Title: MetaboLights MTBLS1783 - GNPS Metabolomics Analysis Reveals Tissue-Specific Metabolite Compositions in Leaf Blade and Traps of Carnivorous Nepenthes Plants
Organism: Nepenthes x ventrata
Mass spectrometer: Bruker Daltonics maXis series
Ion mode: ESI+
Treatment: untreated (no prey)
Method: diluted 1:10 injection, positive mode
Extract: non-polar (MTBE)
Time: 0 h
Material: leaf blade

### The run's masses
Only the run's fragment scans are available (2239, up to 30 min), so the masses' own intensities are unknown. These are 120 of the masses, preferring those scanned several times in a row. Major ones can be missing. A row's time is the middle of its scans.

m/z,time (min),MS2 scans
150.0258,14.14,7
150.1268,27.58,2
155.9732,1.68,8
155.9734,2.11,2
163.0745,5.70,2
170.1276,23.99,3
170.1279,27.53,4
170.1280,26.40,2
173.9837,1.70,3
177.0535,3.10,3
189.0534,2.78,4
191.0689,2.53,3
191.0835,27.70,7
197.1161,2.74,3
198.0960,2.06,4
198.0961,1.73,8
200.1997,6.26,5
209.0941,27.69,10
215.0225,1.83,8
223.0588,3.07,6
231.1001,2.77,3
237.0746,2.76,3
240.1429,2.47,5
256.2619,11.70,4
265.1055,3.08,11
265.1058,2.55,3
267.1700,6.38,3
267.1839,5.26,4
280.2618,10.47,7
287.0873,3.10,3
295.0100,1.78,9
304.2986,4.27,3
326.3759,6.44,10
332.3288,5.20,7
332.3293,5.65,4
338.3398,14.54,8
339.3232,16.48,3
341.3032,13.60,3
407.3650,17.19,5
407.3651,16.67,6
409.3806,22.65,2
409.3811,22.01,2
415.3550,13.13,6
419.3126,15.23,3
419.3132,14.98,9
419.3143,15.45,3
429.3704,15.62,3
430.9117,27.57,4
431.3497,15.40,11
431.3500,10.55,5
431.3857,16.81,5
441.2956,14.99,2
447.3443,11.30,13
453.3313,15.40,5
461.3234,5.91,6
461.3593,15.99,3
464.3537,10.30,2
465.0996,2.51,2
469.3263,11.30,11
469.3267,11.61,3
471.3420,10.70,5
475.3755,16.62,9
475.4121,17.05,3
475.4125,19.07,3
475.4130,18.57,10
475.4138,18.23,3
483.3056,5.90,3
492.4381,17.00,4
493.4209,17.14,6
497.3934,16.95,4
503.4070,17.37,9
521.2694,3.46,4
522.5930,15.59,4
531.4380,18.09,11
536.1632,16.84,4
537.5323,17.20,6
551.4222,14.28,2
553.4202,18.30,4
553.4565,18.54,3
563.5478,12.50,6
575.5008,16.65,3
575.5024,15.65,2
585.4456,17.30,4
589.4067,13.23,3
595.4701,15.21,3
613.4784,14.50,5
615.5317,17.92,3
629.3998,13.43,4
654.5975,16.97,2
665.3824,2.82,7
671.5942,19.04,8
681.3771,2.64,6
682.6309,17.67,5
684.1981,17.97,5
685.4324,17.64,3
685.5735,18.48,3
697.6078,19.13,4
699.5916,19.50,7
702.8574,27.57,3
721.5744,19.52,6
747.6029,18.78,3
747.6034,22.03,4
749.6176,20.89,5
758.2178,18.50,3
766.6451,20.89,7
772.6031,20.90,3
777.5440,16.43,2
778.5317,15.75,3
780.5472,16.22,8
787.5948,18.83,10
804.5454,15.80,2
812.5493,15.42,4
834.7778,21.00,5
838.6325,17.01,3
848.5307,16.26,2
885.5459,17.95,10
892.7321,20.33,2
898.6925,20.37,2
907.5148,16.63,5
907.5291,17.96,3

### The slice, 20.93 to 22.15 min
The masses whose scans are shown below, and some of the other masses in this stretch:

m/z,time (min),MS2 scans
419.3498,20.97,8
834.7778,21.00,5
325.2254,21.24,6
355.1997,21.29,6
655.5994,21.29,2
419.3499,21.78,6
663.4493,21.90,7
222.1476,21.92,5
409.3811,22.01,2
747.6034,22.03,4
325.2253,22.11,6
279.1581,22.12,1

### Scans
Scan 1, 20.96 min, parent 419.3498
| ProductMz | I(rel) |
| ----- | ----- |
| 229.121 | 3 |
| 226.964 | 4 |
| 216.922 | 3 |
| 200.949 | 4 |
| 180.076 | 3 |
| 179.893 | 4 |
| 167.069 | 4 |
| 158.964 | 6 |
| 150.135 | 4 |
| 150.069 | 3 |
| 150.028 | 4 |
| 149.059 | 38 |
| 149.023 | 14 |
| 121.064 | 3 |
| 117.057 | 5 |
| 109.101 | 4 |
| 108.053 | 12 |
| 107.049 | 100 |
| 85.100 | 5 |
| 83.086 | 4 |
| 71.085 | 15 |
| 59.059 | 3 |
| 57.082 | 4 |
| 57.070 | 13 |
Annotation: Ion C27H47O3+, likely [M+H]+ of C27H46O3; structure open. Confidence 0.94. Likely class: Fatty Acyls.
Peak formulas, by exact mass: 57.070 = C4H9+; 71.085 = C5H11+; 107.049 = C7H7O+; 109.101 = C8H13+; 149.059 = C9H9O2+
Chance of each structure for C27H46O3 [M+H]+: octadecyl 3-(4-hydroxyphenyl)propanoate, CCCCCCCCCCCCCCCCCCOC(=O)CCc1ccc(O)cc1 (29%); something else (71%)

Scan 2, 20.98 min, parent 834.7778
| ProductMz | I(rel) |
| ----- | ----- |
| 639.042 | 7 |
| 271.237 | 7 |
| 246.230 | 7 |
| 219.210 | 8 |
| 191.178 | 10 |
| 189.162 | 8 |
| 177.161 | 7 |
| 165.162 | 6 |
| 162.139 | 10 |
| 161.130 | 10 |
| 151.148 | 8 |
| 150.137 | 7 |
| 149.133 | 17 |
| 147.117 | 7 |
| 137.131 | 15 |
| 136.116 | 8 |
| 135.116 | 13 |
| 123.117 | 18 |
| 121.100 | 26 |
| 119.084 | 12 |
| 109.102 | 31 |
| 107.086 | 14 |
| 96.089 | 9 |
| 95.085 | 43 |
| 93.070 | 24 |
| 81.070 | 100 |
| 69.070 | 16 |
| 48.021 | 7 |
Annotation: Small ions: 151.148 C11H19+, 149.133 C11H17+, 147.117 C11H15+, 135.116 C10H15+, 109.102 C8H13+, 95.085 C7H11+, 93.070 C7H9+, 81.070 C6H9+, 69.070 C5H9+. Formula: undetermined. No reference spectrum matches.

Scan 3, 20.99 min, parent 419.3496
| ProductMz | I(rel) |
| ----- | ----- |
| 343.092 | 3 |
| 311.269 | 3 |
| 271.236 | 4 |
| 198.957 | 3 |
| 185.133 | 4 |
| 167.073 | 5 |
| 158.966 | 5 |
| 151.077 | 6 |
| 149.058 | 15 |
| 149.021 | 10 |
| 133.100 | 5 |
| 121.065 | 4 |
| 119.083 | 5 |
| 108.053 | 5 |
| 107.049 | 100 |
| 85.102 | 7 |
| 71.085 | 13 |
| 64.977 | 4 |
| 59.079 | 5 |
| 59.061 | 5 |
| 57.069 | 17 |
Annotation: Ion C27H47O3+, likely [M+H]+ of C27H46O3; structure open. A better scan would help confirm this. Confidence 0.92.
Peak formulas, by exact mass: 57.069 = C4H9+; 71.085 = C5H11+; 107.049 = C7H7O+; 133.100 = C10H13+
Chance of each structure for C27H46O3 [M+H]+: octadecyl 3-(4-hydroxyphenyl)propanoate, CCCCCCCCCCCCCCCCCCOC(=O)CCc1ccc(O)cc1 (30%); 3-(4-octadecoxyphenyl)propanoic acid, CCCCCCCCCCCCCCCCCCOc1ccc(CCC(=O)O)cc1 (3%); something else (67%)

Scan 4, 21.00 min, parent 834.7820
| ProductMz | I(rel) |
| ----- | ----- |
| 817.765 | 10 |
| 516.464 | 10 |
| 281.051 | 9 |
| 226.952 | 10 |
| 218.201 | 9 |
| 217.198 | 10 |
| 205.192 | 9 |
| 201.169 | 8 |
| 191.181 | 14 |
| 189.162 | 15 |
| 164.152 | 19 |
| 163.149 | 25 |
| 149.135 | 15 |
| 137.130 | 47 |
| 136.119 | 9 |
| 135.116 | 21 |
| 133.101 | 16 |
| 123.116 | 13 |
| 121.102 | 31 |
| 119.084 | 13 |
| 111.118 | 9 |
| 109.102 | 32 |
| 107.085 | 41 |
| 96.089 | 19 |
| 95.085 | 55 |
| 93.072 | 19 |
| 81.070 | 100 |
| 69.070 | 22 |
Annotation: Small ions: 135.116 C10H15+, 133.101 C10H13+, 123.116 C9H15+, 107.085 C8H11+, 95.085 C7H11+, 81.070 C6H9+, 69.070 C5H9+. Formula: undetermined. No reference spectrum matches.

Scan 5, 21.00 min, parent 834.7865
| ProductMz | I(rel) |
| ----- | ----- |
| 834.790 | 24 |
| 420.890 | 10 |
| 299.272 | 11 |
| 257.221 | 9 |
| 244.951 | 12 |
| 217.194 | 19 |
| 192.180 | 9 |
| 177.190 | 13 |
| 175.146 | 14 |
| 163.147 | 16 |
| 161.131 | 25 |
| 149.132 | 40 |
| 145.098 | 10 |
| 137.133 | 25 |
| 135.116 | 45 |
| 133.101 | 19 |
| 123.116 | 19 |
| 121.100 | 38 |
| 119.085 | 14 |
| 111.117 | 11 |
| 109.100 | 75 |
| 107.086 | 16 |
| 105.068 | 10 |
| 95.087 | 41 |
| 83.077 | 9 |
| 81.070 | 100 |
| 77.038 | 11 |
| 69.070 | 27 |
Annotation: Ion formula probably C53H104NO5+.
Peak formulas, by exact mass: 69.070 = C5H9+; 77.038 = C6H5+; 81.070 = C6H9+; 107.086 = C8H11+; 109.100 = C8H13+; 111.117 = C8H15+; 119.085 = C9H11+; 121.100 = C9H13+; 123.116 = C9H15+; 133.101 = C10H13+; 135.116 = C10H15+; 137.133 = C10H17+; 149.132 = C11H17+; 163.147 = C12H19+; 217.194 = C16H25+; 299.272 = C22H35+; 834.790 = C53H104NO5+ precursor

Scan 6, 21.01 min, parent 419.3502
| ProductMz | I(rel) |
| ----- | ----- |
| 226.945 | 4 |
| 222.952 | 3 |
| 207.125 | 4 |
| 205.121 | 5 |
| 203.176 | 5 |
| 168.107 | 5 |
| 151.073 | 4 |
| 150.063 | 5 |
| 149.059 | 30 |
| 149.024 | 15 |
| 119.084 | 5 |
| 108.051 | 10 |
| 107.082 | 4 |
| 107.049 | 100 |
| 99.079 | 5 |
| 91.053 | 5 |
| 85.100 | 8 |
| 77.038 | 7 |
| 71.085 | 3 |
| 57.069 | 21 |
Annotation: Ion C27H47O3+, likely [M+H]+ of C27H46O3; structure open. A better scan would help confirm this. Confidence 0.92.
Peak formulas, by exact mass: 57.069 = C4H9+; 77.038 = C6H5+; 85.100 = C6H13+; 107.049 = C7H7O+; 149.059 = C9H9O2+; 205.121 = C13H17O2+
Chance of each structure for C27H46O3 [M+H]+: octadecyl 3-(4-hydroxyphenyl)propanoate, CCCCCCCCCCCCCCCCCCOC(=O)CCc1ccc(O)cc1 (30%); 3-(4-octadecoxyphenyl)propanoic acid, CCCCCCCCCCCCCCCCCCOc1ccc(CCC(=O)O)cc1 (3%); something else (67%)

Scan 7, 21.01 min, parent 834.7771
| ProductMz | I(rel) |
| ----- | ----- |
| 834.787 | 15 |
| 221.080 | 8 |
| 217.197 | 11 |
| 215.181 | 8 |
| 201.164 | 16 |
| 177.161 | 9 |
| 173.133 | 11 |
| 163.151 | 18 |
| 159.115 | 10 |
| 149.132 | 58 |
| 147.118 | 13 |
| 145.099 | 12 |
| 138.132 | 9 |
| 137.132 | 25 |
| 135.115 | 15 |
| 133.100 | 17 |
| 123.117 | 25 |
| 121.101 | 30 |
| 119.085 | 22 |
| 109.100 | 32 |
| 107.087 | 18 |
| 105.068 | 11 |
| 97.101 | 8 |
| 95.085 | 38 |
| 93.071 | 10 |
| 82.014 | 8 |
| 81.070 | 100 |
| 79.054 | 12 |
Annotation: Small ions: 149.132 C11H17+, 137.132 C10H17+, 123.117 C9H15+, 121.101 C9H13+, 119.085 C9H11+, 97.101 C7H13+, 95.085 C7H11+, 81.070 C6H9+, 79.054 C6H7+. Formula: undetermined. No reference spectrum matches.

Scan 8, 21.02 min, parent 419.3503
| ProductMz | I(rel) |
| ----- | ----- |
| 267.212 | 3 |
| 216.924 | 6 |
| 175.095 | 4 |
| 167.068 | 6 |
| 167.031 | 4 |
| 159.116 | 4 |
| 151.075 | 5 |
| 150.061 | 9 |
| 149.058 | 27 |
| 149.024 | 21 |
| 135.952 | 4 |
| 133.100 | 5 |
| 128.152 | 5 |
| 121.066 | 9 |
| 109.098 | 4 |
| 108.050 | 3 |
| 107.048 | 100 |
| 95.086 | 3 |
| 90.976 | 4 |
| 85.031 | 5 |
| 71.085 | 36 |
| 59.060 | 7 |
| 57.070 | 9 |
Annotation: Ion C27H47O3+, likely [M+H]+ of C27H46O3; structure open. A better scan would help confirm this. Confidence 0.92.
Peak formulas, by exact mass: 57.070 = C4H9+; 71.085 = C5H11+; 107.048 = C7H7O+; 121.066 = C8H9O+; 151.075 = C9H11O2+
Chance of each structure for C27H46O3 [M+H]+: octadecyl 3-(4-hydroxyphenyl)propanoate, CCCCCCCCCCCCCCCCCCOC(=O)CCc1ccc(O)cc1 (30%); 3-(4-octadecoxyphenyl)propanoic acid, CCCCCCCCCCCCCCCCCCOc1ccc(CCC(=O)O)cc1 (3%); something else (67%)

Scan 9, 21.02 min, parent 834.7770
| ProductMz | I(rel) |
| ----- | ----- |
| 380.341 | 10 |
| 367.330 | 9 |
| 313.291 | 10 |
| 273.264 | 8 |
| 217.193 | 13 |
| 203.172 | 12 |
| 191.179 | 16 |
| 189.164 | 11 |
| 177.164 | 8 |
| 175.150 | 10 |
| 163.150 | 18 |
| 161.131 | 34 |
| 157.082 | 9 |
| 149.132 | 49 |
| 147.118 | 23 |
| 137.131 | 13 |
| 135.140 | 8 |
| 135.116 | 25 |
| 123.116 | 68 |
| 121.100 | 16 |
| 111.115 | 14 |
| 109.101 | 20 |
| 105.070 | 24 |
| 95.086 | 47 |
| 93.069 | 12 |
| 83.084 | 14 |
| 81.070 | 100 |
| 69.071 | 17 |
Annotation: Small ions: 161.131 C12H17+, 149.132 C11H17+, 135.116 C10H15+, 123.116 C9H15+, 109.101 C8H13+, 105.070 C8H9+, 95.086 C7H11+, 81.070 C6H9+. Formula: undetermined. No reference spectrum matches.

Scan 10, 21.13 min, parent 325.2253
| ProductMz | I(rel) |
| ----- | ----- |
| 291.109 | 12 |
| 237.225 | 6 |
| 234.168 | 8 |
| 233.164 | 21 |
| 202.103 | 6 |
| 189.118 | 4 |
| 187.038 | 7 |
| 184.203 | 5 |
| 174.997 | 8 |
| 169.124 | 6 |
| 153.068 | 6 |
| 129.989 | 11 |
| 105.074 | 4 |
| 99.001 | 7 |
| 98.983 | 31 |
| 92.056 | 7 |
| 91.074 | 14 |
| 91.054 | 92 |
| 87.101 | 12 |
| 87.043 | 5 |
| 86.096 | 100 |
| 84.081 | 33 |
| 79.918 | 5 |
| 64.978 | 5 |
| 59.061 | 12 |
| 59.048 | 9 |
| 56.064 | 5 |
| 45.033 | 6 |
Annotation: Likely Denatonium, CC[N+](CC)(CC(=O)Nc1c(C)cccc1C)Cc1ccccc1 (C21H29N2O, [M]+). Confidence 0.86.
Peak formulas, by exact mass: 45.033 = C2H5O+; 59.048 = C3H7O+; 59.061 = C2H7N2+; 84.081 = C5H10N+; 86.096 = C5H12N+; 91.054 = C7H7+ benzyl/tropylium; 233.164 = C14H21N2O+
Chance of each structure for C21H29N2O [M]+: Denatonium, CC[N+](CC)(CC(=O)Nc1c(C)cccc1C)Cc1ccccc1 (86%); something else (14%)

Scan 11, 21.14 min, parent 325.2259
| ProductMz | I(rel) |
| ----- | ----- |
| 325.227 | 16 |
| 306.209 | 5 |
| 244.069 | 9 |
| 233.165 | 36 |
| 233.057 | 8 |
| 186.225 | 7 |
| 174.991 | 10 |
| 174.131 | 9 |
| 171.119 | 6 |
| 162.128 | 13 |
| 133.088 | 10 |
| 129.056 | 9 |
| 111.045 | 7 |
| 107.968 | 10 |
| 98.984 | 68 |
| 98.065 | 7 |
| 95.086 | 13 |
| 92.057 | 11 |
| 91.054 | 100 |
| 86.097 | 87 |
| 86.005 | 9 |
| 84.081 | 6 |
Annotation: Likely Denatonium, CC[N+](CC)(CC(=O)Nc1c(C)cccc1C)Cc1ccccc1 (C21H29N2O, [M]+). Confidence 0.87.
Peak formulas, by exact mass: 84.081 = C5H10N+; 86.097 = C5H12N+; 91.054 = C7H7+ benzyl/tropylium; 95.086 = C7H11+; 162.128 = C11H16N+; 233.165 = C14H21N2O+; 325.227 = C21H29N2O+ precursor
Chance of each structure for C21H29N2O [M]+: Denatonium, CC[N+](CC)(CC(=O)Nc1c(C)cccc1C)Cc1ccccc1 (87%); something else (13%)

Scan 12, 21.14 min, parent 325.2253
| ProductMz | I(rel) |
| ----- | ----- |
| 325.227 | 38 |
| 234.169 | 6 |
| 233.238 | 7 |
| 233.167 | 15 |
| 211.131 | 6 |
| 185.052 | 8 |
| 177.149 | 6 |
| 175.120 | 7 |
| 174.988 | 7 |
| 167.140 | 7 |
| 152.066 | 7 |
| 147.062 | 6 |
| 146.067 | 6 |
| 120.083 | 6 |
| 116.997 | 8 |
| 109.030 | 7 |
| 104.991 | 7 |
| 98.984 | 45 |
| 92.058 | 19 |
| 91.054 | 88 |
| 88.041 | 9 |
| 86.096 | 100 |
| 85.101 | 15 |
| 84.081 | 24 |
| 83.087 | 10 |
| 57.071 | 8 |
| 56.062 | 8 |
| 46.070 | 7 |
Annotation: Likely Denatonium, CC[N+](CC)(CC(=O)Nc1c(C)cccc1C)Cc1ccccc1 (C21H29N2O, [M]+). A better scan would help confirm this. Confidence 0.84.
Peak formulas, by exact mass: 84.081 = C5H10N+; 85.101 = C6H13+; 86.096 = C5H12N+; 91.054 = C7H7+ benzyl/tropylium; 325.227 = C21H29N2O+ precursor
Chance of each structure for C21H29N2O [M]+: Denatonium, CC[N+](CC)(CC(=O)Nc1c(C)cccc1C)Cc1ccccc1 (84%); something else (16%)

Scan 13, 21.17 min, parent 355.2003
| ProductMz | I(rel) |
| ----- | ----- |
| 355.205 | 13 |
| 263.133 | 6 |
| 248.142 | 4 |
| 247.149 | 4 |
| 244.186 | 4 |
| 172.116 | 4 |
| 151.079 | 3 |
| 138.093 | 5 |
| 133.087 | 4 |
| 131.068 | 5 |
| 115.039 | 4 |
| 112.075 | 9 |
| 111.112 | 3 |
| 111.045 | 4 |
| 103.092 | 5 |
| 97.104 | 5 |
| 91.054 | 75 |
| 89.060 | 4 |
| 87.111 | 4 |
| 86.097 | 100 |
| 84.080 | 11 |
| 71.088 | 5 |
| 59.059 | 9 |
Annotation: Small ions: 91.054 C7H7+, 86.097 C5H12N+, 84.080 C5H10N+. Tentative formulas, best first: C21H27N2O3+, score 0.22. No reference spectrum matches.

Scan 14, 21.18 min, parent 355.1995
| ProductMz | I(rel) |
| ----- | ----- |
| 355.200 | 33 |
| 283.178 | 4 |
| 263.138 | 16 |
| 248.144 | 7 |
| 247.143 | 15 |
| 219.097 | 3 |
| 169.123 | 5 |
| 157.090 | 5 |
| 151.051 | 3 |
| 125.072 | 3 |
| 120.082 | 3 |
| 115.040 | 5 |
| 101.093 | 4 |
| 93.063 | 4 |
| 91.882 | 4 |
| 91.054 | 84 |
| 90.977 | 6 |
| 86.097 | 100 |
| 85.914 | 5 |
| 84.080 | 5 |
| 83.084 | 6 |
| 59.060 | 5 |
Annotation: Tentative formulas, best first: C21H27N2O3+, score 0.74. The first would be C21H26N2O3 as [M+H]+. Assuming C21H27N2O3+: assigned product ions: 263.138 C14H19N2O3+, 247.143 C14H19N2O2+, 169.123 C10H17O2+, 91.054 C7H7+, 86.097 C5H12N+, 84.080 C5H10N+, 59.060 C2H7N2+. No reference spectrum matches.

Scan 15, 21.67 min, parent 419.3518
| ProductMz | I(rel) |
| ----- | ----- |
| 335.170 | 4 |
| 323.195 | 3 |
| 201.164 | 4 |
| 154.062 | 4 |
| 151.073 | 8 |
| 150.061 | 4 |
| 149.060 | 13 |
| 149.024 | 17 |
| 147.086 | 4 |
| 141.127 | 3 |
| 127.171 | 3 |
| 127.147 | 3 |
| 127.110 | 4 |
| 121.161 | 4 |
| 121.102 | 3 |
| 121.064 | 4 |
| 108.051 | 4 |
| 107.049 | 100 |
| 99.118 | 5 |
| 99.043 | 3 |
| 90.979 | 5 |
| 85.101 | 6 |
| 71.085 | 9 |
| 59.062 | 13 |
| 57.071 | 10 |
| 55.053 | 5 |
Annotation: Ion C27H47O3+, likely [M+H]+ of C27H46O3; structure open. Confidence 0.96.
Peak formulas, by exact mass: 55.053 = C4H7+; 57.071 = C4H9+; 71.085 = C5H11+; 85.101 = C6H13+; 107.049 = C7H7O+; 121.064 = C8H9O+; 149.060 = C9H9O2+
Chance of each structure for C27H46O3 [M+H]+: octadecyl 3-(4-hydroxyphenyl)propanoate, CCCCCCCCCCCCCCCCCCOC(=O)CCc1ccc(O)cc1 (34%); 3-(4-octadecoxyphenyl)propanoic acid, CCCCCCCCCCCCCCCCCCOc1ccc(CCC(=O)O)cc1 (4%); something else (62%)

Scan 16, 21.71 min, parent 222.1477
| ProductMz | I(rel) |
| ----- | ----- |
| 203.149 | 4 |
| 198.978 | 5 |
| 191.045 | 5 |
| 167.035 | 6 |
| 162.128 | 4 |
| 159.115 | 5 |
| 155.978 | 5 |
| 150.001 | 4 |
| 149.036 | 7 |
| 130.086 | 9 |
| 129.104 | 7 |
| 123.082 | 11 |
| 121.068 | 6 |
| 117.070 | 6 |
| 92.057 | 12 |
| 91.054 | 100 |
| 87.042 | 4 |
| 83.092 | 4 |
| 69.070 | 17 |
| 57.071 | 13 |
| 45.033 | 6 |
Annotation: Composition C13H20NO2+; not identified further. Confidence 0.96.
Peak formulas, by exact mass: 45.033 = C2H5O+; 57.071 = C4H9+; 69.070 = C5H9+; 91.054 = C7H7+; 117.070 = C9H9+; 130.086 = C6H12NO2+

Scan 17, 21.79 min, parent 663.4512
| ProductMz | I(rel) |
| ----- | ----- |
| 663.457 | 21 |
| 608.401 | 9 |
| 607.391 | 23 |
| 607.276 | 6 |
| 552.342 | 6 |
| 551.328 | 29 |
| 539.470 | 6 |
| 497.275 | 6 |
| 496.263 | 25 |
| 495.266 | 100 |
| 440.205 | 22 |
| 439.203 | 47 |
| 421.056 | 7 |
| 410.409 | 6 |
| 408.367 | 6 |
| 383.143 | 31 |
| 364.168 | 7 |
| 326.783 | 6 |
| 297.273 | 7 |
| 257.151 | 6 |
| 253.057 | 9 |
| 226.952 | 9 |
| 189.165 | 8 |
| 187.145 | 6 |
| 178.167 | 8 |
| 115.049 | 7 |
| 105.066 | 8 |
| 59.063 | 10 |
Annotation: Ion C42H64O4P+, likely [M+H]+ of C42H63O4P; structure open. Confidence 0.91. Likely class: Organic phosphoric acids and derivatives.
Peak formulas, by exact mass: 439.203 = C26H32O4P+; 495.266 = C30H40O4P+; 551.328 = C34H48O4P+; 607.391 = C38H56O4P+; 663.457 = C42H64O4P+ precursor
Chance of each structure for C42H63O4P [M+H]+: Tris(2,4-di-tert-butylphenyl)phosphate, CC(C)(C)c1ccc(OP(=O)(Oc2ccc(C(C)(C)C)cc2C(C)(C)C)Oc2ccc(C(C)(C)C)cc2C(C)(C)C)c(C(C)(C)C)c1 (33%); tris(2,6-ditert-butylphenyl) phosphate, CC(C)(C)c1cccc(C(C)(C)C)c1OP(=O)(Oc1c(C(C)(C)C)cccc1C(C)(C)C)Oc1c(C(C)(C)C)cccc1C(C)(C)C (5%); tris(2,5-ditert-butylphenyl) phosphate, CC(C)(C)c1ccc(C(C)(C)C)c(OP(=O)(Oc2cc(C(C)(C)C)ccc2C(C)(C)C)Oc2cc(C(C)(C)C)ccc2C(C)(C)C)c1 (4%); something else (58%)

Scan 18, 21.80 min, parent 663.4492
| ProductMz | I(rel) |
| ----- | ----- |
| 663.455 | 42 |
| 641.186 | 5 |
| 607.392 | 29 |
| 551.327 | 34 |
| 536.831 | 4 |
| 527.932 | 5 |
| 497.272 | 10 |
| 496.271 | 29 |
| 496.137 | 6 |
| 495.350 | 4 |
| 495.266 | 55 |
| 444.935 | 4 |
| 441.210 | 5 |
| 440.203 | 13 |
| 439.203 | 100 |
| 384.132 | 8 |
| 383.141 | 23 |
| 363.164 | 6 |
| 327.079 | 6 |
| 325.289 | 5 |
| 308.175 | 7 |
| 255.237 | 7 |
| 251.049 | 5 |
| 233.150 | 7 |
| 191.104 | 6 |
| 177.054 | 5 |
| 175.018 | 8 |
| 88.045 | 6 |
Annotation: [M+H]+ of C42H63O4P. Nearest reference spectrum Tris(2,4-di-tert-butylphenyl)phosphate, CC(C)(C)c1ccc(OP(=O)(Oc2ccc(C(C)(C)C)cc2C(C)(C)C)Oc2ccc(C(C)(C)C)cc2C(C)(C)C)c(C(C)(C)C)c1; the fit is partial, so an isomer is as likely.
Peak formulas, by exact mass: 383.141 = C22H24O4P+; 439.203 = C26H32O4P+; 495.266 = C30H40O4P+; 496.271 = C30H41O4P+•; 551.327 = C34H48O4P+; 607.392 = C38H56O4P+; 663.455 = C42H64O4P+ precursor

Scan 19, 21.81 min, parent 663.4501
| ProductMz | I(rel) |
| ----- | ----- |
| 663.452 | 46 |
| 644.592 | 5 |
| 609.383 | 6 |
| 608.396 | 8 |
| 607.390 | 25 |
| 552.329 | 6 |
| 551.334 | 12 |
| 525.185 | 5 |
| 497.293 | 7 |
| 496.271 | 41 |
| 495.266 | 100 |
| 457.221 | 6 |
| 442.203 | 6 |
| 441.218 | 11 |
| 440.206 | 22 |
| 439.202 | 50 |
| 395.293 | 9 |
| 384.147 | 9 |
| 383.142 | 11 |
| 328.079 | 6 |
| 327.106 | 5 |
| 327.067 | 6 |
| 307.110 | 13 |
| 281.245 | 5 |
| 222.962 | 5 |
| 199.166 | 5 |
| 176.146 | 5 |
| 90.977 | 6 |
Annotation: Tentative: Tris(2,4-di-tert-butylphenyl)phosphate (C42H63O4P, [M+H]+), CC(C)(C)c1ccc(OP(=O)(Oc2ccc(C(C)(C)C)cc2C(C)(C)C)Oc2ccc(C(C)(C)C)cc2C(C)(C)C)c(C(C)(C)C)c1, or a close isomer.
Peak formulas, by exact mass: 439.202 = C26H32O4P+; 495.266 = C30H40O4P+; 607.390 = C38H56O4P+; 663.452 = C42H64O4P+ precursor

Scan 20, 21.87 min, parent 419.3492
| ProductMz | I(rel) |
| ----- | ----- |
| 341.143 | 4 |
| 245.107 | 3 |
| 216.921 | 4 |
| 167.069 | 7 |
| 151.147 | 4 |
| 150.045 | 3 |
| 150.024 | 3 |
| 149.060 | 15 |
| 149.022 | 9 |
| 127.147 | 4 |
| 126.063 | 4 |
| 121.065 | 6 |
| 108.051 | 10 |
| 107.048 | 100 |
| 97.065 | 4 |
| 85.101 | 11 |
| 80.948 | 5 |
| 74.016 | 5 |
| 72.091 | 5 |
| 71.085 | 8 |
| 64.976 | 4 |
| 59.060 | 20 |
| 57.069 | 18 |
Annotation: Ion C27H47O3+, likely [M+H]+ of C27H46O3; structure open. Confidence 0.96.
Peak formulas, by exact mass: 57.069 = C4H9+; 71.085 = C5H11+; 85.101 = C6H13+; 97.065 = C6H9O+; 107.048 = C7H7O+; 121.065 = C8H9O+; 149.060 = C9H9O2+; 167.069 = C9H11O3+
Chance of each structure for C27H46O3 [M+H]+: octadecyl 3-(4-hydroxyphenyl)propanoate, CCCCCCCCCCCCCCCCCCOC(=O)CCc1ccc(O)cc1 (34%); 3-(4-octadecoxyphenyl)propanoic acid, CCCCCCCCCCCCCCCCCCOc1ccc(CCC(=O)O)cc1 (4%); something else (62%)

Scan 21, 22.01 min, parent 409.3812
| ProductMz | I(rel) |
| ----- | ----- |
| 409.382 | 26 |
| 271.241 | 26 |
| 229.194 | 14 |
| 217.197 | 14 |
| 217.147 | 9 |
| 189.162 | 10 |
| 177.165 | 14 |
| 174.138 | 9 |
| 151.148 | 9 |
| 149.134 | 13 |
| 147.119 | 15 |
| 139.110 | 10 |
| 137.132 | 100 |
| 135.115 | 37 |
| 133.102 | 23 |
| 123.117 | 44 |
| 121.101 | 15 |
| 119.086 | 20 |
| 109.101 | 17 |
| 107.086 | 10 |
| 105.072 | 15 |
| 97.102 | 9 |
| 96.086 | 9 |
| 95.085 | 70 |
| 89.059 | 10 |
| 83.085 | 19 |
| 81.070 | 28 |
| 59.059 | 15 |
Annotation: Composition C30H49+; not identified further. Confidence 0.97.
Peak formulas, by exact mass: 81.070 = C6H9+; 83.085 = C6H11+; 95.085 = C7H11+; 97.102 = C7H13+; 109.101 = C8H13+; 121.101 = C9H13+; 123.117 = C9H15+; 133.102 = C10H13+; 137.132 = C10H17+; 151.148 = C11H19+; 229.194 = C17H25+; 271.241 = C20H31+; 409.382 = C30H49+ precursor

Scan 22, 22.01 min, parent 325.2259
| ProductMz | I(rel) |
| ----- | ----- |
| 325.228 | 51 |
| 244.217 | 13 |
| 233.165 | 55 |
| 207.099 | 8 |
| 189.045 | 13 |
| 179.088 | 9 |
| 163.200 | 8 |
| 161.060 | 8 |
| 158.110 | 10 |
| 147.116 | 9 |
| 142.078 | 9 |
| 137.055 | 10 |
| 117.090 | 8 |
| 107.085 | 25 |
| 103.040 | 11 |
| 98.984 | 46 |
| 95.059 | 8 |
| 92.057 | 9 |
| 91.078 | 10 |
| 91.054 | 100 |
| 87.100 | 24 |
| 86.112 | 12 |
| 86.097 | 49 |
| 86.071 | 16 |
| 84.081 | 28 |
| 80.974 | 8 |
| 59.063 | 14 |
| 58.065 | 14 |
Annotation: Composition C21H29N2O+; not identified further. Confidence 0.99.
Peak formulas, by exact mass: 58.065 = C3H8N+; 84.081 = C5H10N+; 86.097 = C5H12N+; 91.054 = C7H7+; 95.059 = C5H7N2+; 107.085 = C8H11+; 147.116 = C11H15+; 233.165 = C14H21N2O+; 244.217 = C18H28+•; 325.228 = C21H29N2O+ precursor

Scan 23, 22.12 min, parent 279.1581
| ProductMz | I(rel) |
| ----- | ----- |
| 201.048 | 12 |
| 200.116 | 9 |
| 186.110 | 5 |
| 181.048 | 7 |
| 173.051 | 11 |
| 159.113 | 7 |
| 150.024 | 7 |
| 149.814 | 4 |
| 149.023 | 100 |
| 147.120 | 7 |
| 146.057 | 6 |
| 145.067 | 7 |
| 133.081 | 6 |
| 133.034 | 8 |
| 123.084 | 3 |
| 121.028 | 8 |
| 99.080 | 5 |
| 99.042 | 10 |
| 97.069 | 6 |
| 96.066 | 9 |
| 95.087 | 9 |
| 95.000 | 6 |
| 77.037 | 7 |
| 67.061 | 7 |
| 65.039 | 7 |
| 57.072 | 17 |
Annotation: Ion C16H23O4+, likely [M+H]+ of C16H22O4; structure open. Confidence 0.92.
Peak formulas, by exact mass: 65.039 = C5H5+; 99.080 = C6H11O+; 121.028 = C7H5O2+; 149.023 = C8H5O3+; 181.048 = C9H9O4+
Chance of each structure for C16H22O4 [M+H]+: Dibutyl phthalate, CCCCOC(=O)c1ccccc1C(=O)OCCCC (35%); O=C1CCC2(CC1)OOC1(O2)C2CC3CC(C2)CC1C3 (18%); Diisobutyl phthalate, CC(C)COC(=O)c1ccccc1C(=O)OCC(C)C (11%); Octyl hydrogen phthalate, CCCCCCCCOC(=O)c1ccccc1C(=O)O (4%); something else (32%)

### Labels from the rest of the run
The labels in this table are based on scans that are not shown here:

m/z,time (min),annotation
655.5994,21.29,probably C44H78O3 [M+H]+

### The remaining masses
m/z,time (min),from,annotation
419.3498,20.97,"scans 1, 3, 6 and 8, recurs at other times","probably C27H46O3 [M+H]+ (perhaps background, or a peak's tail)"
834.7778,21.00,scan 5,tentatively C53H104NO5+
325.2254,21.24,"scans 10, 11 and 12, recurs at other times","likely Denatonium, C21H29N2O [M]+, usually a lab contaminant (perhaps background, or a peak's tail)"
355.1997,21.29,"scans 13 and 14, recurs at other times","not assigned (perhaps background, or a peak's tail)"
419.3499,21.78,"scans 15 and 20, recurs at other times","probably C27H46O3 [M+H]+ (perhaps background, or a peak's tail)"
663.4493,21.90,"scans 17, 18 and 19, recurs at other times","tentatively Tris(2,4-di-tert-butylphenyl)phosphate or an isomer, C42H63O4P [M+H]+, usually a lab contaminant (perhaps background, or a peak's tail)"
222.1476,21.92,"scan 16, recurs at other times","C13H20NO2+ (perhaps background, or a peak's tail)"
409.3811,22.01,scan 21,C30H49+
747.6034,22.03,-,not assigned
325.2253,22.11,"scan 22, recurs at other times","C21H29N2O+ (perhaps background, or a peak's tail)"
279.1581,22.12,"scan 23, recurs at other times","probably C16H22O4 [M+H]+ (perhaps background, or a peak's tail)"